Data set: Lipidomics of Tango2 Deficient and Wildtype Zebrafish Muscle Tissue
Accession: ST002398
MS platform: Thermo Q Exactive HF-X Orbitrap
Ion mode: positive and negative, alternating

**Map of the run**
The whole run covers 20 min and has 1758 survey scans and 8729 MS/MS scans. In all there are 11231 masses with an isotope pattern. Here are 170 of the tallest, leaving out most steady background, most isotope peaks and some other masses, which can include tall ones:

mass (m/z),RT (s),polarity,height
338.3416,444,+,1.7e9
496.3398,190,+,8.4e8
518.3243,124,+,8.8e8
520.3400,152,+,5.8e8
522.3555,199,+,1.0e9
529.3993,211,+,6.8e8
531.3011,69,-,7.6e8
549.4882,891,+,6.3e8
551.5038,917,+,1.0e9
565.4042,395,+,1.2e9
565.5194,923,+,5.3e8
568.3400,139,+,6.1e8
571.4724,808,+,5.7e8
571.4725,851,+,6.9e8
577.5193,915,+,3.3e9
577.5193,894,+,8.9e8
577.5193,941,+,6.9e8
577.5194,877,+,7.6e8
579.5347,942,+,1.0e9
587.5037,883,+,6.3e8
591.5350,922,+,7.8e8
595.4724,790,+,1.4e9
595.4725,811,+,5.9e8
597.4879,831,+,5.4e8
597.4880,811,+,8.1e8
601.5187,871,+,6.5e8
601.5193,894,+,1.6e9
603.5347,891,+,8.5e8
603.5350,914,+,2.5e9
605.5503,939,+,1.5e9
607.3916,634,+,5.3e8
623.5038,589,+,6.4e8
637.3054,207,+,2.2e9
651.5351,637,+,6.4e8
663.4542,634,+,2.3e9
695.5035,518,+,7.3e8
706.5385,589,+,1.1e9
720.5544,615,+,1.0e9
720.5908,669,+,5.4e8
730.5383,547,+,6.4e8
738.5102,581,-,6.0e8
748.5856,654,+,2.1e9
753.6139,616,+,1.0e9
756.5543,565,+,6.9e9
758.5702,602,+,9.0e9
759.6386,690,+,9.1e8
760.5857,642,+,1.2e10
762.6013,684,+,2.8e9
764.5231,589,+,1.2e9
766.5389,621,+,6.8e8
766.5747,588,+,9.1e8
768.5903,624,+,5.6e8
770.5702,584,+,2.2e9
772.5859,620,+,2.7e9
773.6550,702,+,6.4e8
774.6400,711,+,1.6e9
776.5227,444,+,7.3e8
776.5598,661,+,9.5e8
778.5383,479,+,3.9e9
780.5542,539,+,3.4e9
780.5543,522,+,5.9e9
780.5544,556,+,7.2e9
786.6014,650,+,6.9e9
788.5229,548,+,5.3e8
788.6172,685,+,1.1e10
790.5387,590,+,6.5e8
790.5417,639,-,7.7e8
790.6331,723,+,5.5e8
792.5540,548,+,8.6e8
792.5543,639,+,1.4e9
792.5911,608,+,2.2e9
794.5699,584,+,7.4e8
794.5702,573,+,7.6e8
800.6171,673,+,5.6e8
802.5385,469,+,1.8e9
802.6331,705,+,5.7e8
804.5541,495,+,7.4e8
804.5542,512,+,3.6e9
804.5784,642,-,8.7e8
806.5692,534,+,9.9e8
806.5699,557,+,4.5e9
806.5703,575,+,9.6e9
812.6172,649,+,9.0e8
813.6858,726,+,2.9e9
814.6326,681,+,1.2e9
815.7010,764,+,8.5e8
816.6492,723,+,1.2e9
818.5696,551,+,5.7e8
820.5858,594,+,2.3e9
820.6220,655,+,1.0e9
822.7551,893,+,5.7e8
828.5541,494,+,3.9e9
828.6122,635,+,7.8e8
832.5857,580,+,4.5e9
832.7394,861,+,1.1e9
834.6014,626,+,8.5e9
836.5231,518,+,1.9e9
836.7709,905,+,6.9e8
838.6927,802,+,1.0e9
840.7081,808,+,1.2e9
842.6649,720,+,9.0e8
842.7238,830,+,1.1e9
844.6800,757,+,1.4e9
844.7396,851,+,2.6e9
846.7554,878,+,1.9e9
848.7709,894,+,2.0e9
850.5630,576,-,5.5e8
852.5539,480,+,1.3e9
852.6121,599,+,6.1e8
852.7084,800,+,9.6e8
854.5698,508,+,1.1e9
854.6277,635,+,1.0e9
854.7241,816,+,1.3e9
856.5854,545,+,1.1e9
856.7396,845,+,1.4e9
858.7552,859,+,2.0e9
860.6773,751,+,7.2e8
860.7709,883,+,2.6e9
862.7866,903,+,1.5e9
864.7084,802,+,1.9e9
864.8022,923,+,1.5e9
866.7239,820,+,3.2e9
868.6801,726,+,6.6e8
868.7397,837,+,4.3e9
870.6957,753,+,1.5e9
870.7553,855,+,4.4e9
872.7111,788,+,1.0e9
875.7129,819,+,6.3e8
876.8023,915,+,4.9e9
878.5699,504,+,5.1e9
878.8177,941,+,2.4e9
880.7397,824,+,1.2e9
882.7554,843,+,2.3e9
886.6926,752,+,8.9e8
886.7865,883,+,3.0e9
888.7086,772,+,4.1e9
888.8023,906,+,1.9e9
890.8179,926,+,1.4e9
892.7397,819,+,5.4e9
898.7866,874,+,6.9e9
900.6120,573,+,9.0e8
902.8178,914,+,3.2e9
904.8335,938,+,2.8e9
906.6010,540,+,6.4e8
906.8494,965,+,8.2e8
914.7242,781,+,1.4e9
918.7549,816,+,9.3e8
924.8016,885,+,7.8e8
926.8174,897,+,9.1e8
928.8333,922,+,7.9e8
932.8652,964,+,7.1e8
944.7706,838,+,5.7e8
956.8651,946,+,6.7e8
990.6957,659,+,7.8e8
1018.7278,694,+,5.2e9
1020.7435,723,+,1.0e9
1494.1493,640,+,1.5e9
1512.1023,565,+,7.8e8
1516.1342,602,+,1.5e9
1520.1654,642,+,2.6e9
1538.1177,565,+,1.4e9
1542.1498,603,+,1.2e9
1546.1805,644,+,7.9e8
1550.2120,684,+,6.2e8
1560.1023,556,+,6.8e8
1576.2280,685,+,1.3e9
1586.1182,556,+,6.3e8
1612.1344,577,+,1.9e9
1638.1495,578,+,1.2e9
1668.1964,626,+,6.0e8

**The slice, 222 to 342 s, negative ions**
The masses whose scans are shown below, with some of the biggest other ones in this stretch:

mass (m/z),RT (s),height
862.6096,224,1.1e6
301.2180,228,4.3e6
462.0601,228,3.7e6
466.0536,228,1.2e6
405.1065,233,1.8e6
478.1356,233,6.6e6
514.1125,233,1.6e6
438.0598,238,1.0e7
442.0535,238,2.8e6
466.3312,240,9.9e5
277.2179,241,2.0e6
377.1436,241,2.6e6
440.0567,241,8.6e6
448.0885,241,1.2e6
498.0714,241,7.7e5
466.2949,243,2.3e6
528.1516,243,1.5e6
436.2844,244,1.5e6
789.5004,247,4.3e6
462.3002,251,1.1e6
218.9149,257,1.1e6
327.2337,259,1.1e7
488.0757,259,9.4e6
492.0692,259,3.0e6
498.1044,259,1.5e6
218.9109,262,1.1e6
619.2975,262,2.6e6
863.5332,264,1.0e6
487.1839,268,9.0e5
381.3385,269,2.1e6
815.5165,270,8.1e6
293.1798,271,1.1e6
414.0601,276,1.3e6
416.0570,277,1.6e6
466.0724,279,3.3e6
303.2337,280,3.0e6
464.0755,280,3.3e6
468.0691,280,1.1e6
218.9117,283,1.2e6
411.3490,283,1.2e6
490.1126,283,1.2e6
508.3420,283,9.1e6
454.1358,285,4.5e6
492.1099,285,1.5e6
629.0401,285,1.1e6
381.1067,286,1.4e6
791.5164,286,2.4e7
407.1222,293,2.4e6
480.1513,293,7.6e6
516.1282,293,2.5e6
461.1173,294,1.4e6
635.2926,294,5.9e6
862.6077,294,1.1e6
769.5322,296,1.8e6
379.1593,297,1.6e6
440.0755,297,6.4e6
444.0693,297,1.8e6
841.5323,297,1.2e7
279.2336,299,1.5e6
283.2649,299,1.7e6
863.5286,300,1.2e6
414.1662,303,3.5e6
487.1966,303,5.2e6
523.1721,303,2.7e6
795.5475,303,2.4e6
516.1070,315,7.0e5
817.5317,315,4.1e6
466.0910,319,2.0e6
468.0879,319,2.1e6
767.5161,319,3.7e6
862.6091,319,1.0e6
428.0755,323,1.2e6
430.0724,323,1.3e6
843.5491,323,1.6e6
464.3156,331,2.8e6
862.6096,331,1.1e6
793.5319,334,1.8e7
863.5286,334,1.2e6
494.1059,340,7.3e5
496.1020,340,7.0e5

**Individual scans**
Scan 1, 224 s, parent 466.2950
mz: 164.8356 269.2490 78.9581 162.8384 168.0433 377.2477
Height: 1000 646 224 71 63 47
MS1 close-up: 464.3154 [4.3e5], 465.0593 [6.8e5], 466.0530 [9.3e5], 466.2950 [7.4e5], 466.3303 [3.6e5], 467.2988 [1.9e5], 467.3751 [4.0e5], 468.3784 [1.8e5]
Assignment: The ion is C22H45NO7P-. The spectrum may be mixed.

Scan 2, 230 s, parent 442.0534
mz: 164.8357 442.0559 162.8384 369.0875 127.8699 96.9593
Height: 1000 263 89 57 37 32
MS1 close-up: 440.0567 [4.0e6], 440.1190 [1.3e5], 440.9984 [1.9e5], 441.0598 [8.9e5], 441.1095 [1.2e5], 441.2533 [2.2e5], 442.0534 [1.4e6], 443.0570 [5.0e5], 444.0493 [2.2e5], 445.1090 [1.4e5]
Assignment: Likely inorganic or metal-containing ion. Confidence 0.80.

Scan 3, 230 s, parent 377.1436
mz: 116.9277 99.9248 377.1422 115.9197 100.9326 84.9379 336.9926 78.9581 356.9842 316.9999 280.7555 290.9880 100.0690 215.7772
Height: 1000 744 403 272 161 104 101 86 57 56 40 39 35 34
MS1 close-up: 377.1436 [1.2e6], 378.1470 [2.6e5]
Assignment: Reads as iron adduct ion (FeC16H32NO3Cl-). Confidence 0.59.

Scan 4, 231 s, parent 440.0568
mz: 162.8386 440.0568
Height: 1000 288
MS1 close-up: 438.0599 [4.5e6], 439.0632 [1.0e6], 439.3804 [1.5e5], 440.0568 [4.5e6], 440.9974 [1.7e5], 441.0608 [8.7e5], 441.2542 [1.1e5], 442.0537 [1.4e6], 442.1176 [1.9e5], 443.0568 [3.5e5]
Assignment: Likely inorganic or metal-containing ion. Confidence 0.80.

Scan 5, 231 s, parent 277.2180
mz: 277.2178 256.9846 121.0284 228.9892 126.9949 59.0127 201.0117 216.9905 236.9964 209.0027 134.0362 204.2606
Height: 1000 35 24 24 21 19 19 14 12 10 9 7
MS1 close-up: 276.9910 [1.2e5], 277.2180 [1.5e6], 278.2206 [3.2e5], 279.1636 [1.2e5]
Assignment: The ion is C18H29O2-.

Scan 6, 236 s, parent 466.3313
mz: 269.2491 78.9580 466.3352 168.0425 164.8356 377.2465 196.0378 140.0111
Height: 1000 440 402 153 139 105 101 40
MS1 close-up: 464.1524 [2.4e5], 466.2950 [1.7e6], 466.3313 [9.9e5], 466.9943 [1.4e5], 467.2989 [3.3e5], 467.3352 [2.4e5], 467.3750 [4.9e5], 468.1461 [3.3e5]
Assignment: Ion C23H49NO6P-, likely [M-H]- of C23H50NO6P; structure open. This scan alone may not settle the call. Confidence 0.88. The spectrum may be mixed.

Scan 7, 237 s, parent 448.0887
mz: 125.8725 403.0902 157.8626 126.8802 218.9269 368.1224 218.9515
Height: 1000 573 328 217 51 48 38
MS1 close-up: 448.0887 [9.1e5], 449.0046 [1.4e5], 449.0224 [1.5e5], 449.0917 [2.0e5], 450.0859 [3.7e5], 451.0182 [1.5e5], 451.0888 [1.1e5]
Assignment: Likely inorganic or metal-containing ion. Confidence 0.80.

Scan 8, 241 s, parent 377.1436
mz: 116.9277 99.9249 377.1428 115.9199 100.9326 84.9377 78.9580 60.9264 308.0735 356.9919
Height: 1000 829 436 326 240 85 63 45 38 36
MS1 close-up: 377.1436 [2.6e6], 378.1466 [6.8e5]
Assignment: Reads as iron adduct ion (FeC16H32NO3Cl-). Confidence 0.59.

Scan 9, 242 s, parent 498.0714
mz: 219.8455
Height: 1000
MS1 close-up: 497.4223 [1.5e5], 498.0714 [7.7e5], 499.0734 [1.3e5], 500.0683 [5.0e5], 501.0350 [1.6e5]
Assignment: Likely inorganic or metal-containing ion. Confidence 0.65.

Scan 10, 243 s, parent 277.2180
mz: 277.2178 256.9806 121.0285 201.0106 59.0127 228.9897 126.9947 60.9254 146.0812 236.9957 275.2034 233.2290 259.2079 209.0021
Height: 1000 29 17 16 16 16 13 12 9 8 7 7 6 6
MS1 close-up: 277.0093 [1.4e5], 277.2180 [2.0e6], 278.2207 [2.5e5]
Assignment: The ion is C18H29O2-.

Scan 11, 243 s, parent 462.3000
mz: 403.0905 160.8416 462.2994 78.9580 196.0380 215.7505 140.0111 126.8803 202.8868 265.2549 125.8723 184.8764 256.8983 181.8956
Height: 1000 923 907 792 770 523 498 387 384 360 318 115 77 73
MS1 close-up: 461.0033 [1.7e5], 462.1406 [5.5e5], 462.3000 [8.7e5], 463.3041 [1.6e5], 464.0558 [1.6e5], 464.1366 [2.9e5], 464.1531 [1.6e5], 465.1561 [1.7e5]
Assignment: The ion is C23H45NO6P-. This scan alone may not settle the call.

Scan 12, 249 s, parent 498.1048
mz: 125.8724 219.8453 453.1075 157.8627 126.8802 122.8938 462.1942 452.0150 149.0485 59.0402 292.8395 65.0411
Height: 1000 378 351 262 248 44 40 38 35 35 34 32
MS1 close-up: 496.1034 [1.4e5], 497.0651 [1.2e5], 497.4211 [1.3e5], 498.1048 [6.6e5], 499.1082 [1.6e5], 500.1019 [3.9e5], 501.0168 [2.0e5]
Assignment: Likely inorganic or metal-containing ion. Confidence 0.80.

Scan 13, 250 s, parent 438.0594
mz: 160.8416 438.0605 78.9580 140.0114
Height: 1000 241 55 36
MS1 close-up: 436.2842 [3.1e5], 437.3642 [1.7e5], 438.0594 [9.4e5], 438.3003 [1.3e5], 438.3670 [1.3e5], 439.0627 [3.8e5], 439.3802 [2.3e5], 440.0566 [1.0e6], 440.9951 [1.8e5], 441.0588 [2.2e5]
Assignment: Likely inorganic or metal-containing ion. Confidence 0.80.

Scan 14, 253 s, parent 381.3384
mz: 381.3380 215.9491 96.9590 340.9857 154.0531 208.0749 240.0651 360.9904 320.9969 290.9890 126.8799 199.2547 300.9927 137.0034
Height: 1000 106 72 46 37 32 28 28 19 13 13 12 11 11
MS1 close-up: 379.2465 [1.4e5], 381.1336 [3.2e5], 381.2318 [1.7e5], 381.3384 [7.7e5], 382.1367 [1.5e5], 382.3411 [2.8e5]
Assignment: No confident match or formula.

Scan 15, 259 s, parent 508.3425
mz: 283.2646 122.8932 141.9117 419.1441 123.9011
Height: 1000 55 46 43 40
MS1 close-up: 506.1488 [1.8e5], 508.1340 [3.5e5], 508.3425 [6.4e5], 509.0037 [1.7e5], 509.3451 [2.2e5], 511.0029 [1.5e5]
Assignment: Tentative formulas, best first: C25H51NO7P-, score 0.23.

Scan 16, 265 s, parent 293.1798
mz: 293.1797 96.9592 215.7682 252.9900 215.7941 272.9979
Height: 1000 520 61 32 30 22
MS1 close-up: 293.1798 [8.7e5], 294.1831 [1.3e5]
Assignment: Ion C14H29O4S-, likely [M-H]- of C14H30O4S; structure open.

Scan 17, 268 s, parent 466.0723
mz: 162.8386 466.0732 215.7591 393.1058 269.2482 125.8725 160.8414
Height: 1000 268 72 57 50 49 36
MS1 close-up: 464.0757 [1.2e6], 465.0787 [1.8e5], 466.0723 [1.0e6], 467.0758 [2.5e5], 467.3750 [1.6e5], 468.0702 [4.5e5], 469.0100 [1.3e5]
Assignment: Likely inorganic or metal-containing ion. Confidence 0.80.

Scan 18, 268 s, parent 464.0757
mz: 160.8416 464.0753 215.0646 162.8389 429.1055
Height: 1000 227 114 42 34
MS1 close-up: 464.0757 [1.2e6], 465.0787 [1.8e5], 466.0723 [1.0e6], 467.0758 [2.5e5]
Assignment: Likely inorganic or metal-containing ion. Confidence 0.80.

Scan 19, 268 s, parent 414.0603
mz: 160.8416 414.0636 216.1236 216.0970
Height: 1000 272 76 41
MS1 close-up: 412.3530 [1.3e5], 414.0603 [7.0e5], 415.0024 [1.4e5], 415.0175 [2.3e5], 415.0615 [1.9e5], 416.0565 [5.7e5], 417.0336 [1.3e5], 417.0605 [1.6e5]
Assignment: Likely inorganic or metal-containing ion. Confidence 0.80.

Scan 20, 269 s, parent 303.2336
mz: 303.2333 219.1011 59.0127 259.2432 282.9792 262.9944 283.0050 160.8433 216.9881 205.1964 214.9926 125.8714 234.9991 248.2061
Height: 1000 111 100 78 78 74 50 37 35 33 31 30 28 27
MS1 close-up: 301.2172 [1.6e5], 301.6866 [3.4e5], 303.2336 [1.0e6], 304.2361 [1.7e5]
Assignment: The ion is C20H31O2-.

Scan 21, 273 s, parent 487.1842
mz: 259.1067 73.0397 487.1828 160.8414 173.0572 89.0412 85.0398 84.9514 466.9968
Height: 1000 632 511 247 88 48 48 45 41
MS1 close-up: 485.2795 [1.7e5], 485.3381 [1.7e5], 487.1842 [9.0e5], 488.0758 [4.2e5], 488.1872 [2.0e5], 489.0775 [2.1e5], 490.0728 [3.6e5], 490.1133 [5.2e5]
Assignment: Tentative formulas, best first: C22H25F2N8OS-, score 0.14. By mass alone: 173.0572 C6H9N2O4-.

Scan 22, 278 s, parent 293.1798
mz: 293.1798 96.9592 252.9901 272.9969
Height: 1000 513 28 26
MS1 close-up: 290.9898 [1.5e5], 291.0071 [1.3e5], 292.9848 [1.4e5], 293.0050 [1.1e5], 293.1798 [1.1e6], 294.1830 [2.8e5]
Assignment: Ion C14H29O4S-, likely [M-H]- of C14H30O4S; structure open.

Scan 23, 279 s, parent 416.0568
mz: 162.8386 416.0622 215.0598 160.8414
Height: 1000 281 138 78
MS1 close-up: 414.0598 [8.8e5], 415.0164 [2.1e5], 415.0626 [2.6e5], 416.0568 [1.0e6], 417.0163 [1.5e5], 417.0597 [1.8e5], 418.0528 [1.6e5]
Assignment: Likely inorganic or metal-containing ion. Confidence 0.80.

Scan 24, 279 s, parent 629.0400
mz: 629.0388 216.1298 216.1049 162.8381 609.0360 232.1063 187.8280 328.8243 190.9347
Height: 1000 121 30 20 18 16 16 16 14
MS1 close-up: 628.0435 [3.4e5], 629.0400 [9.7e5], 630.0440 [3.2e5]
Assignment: Likely inorganic or metal-containing ion. This scan alone may not settle the call. Confidence 0.78.

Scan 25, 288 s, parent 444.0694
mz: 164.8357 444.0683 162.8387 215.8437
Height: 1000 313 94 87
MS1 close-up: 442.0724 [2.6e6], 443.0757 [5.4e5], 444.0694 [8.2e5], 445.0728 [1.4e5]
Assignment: Likely inorganic or metal-containing ion. Confidence 0.80.

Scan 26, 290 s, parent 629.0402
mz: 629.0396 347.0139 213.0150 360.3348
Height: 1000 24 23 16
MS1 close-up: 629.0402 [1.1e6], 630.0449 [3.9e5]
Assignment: Likely inorganic or metal-containing ion. This scan alone may not settle the call. Confidence 0.78.

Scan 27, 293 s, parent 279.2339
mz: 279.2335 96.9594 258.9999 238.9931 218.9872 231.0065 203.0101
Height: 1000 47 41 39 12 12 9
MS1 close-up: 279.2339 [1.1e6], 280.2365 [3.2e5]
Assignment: Best ion formula, uncertain: C18H31O2-.

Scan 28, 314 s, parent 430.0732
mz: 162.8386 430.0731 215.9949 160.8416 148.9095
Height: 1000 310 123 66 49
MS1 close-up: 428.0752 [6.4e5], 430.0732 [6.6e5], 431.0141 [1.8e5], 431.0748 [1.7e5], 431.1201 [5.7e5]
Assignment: Likely inorganic or metal-containing ion. Confidence 0.80.

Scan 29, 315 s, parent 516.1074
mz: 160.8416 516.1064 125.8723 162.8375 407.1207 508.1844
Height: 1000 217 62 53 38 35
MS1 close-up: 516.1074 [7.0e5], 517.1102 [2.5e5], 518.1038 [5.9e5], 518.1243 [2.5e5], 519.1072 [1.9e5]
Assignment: Likely inorganic or metal-containing ion. Confidence 0.80.

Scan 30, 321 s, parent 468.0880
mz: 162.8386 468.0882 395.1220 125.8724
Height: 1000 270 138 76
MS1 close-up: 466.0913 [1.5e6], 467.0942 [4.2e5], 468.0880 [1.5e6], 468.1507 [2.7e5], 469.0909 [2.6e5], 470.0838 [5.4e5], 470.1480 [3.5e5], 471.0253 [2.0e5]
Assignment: Likely inorganic or metal-containing ion. Confidence 0.80.

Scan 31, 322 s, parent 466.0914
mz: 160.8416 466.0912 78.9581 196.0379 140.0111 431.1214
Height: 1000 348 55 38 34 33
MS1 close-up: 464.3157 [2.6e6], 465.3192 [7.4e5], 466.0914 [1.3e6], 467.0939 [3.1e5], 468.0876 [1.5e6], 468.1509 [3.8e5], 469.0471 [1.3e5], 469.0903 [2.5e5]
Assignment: Likely inorganic or metal-containing ion. Confidence 0.80.

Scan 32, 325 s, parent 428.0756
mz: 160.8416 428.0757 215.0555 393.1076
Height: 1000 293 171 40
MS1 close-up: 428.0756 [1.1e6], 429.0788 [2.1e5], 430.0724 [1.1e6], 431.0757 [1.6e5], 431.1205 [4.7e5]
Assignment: Likely inorganic or metal-containing ion. Confidence 0.80.

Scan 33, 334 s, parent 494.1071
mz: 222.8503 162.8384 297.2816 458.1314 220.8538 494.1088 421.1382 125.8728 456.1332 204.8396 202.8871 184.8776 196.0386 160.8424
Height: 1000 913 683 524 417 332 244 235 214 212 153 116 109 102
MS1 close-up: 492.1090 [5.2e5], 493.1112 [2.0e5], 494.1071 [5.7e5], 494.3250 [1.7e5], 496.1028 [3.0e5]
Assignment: Likely inorganic or metal-containing ion. Confidence 0.80.

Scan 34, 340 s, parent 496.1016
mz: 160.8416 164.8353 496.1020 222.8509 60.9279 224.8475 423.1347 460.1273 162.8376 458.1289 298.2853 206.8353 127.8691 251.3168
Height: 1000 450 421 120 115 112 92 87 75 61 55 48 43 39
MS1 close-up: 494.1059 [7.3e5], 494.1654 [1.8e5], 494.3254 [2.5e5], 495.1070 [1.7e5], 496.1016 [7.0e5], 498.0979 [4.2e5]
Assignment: Likely inorganic or metal-containing ion. Confidence 0.80.

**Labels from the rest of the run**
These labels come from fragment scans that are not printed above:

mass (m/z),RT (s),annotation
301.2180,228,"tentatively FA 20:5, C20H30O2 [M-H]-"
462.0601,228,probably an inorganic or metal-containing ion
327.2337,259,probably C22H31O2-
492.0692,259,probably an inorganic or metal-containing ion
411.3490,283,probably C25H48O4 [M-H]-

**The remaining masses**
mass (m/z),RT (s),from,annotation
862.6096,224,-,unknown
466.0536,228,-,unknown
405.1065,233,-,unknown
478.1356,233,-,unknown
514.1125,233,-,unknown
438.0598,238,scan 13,probably an inorganic or metal-containing ion
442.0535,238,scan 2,probably an inorganic or metal-containing ion
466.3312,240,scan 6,probably C23H50NO6P [M-H]- (the spectrum may be mixed)
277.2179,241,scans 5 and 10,probably C18H29O2-
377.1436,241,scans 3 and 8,probably an iron adduct ion
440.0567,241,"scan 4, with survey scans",probably an isotope peak of 438.0598
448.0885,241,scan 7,probably an inorganic or metal-containing ion
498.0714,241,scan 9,probably an inorganic or metal-containing ion
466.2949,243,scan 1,probably C22H45NO7P- (the spectrum may be mixed)
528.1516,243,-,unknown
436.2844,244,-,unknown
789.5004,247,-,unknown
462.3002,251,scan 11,probably C23H45NO6P-
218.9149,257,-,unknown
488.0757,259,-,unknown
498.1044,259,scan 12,probably an inorganic or metal-containing ion
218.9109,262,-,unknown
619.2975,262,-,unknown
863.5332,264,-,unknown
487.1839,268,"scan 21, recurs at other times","unknown (perhaps background, or a peak's tail)"
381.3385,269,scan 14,unknown
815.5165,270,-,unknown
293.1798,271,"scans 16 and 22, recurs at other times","probably C14H30O4S [M-H]- (perhaps background, or a peak's tail)"
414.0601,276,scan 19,probably an inorganic or metal-containing ion
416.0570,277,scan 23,probably an inorganic or metal-containing ion
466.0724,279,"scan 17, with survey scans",probably an isotope peak of 464.0755
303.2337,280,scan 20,probably C20H31O2-
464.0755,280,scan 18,probably an inorganic or metal-containing ion
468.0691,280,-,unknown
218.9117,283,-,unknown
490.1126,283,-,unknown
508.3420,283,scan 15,unknown
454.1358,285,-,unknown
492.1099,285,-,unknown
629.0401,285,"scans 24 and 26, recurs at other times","probably an inorganic or metal-containing ion (perhaps background, or a peak's tail)"
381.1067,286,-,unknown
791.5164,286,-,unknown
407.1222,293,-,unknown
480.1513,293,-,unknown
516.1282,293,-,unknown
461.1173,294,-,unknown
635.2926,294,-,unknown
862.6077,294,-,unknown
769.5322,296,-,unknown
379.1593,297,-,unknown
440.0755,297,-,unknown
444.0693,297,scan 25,probably an inorganic or metal-containing ion
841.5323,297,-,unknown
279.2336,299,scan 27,tentatively C18H31O2-
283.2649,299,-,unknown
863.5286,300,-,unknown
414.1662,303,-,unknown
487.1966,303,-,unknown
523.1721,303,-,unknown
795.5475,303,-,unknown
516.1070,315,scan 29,probably an inorganic or metal-containing ion
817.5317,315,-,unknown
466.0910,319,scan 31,probably an inorganic or metal-containing ion
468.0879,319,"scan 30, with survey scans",probably an isotope peak of 466.0910
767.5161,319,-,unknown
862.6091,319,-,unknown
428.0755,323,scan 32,probably an inorganic or metal-containing ion
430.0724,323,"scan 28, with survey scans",probably an isotope peak of 428.0755
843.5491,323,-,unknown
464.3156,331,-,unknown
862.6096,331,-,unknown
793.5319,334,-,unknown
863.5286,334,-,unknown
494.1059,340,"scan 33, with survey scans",probably an isotope peak of 492.1089
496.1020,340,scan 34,probably an inorganic or metal-containing ion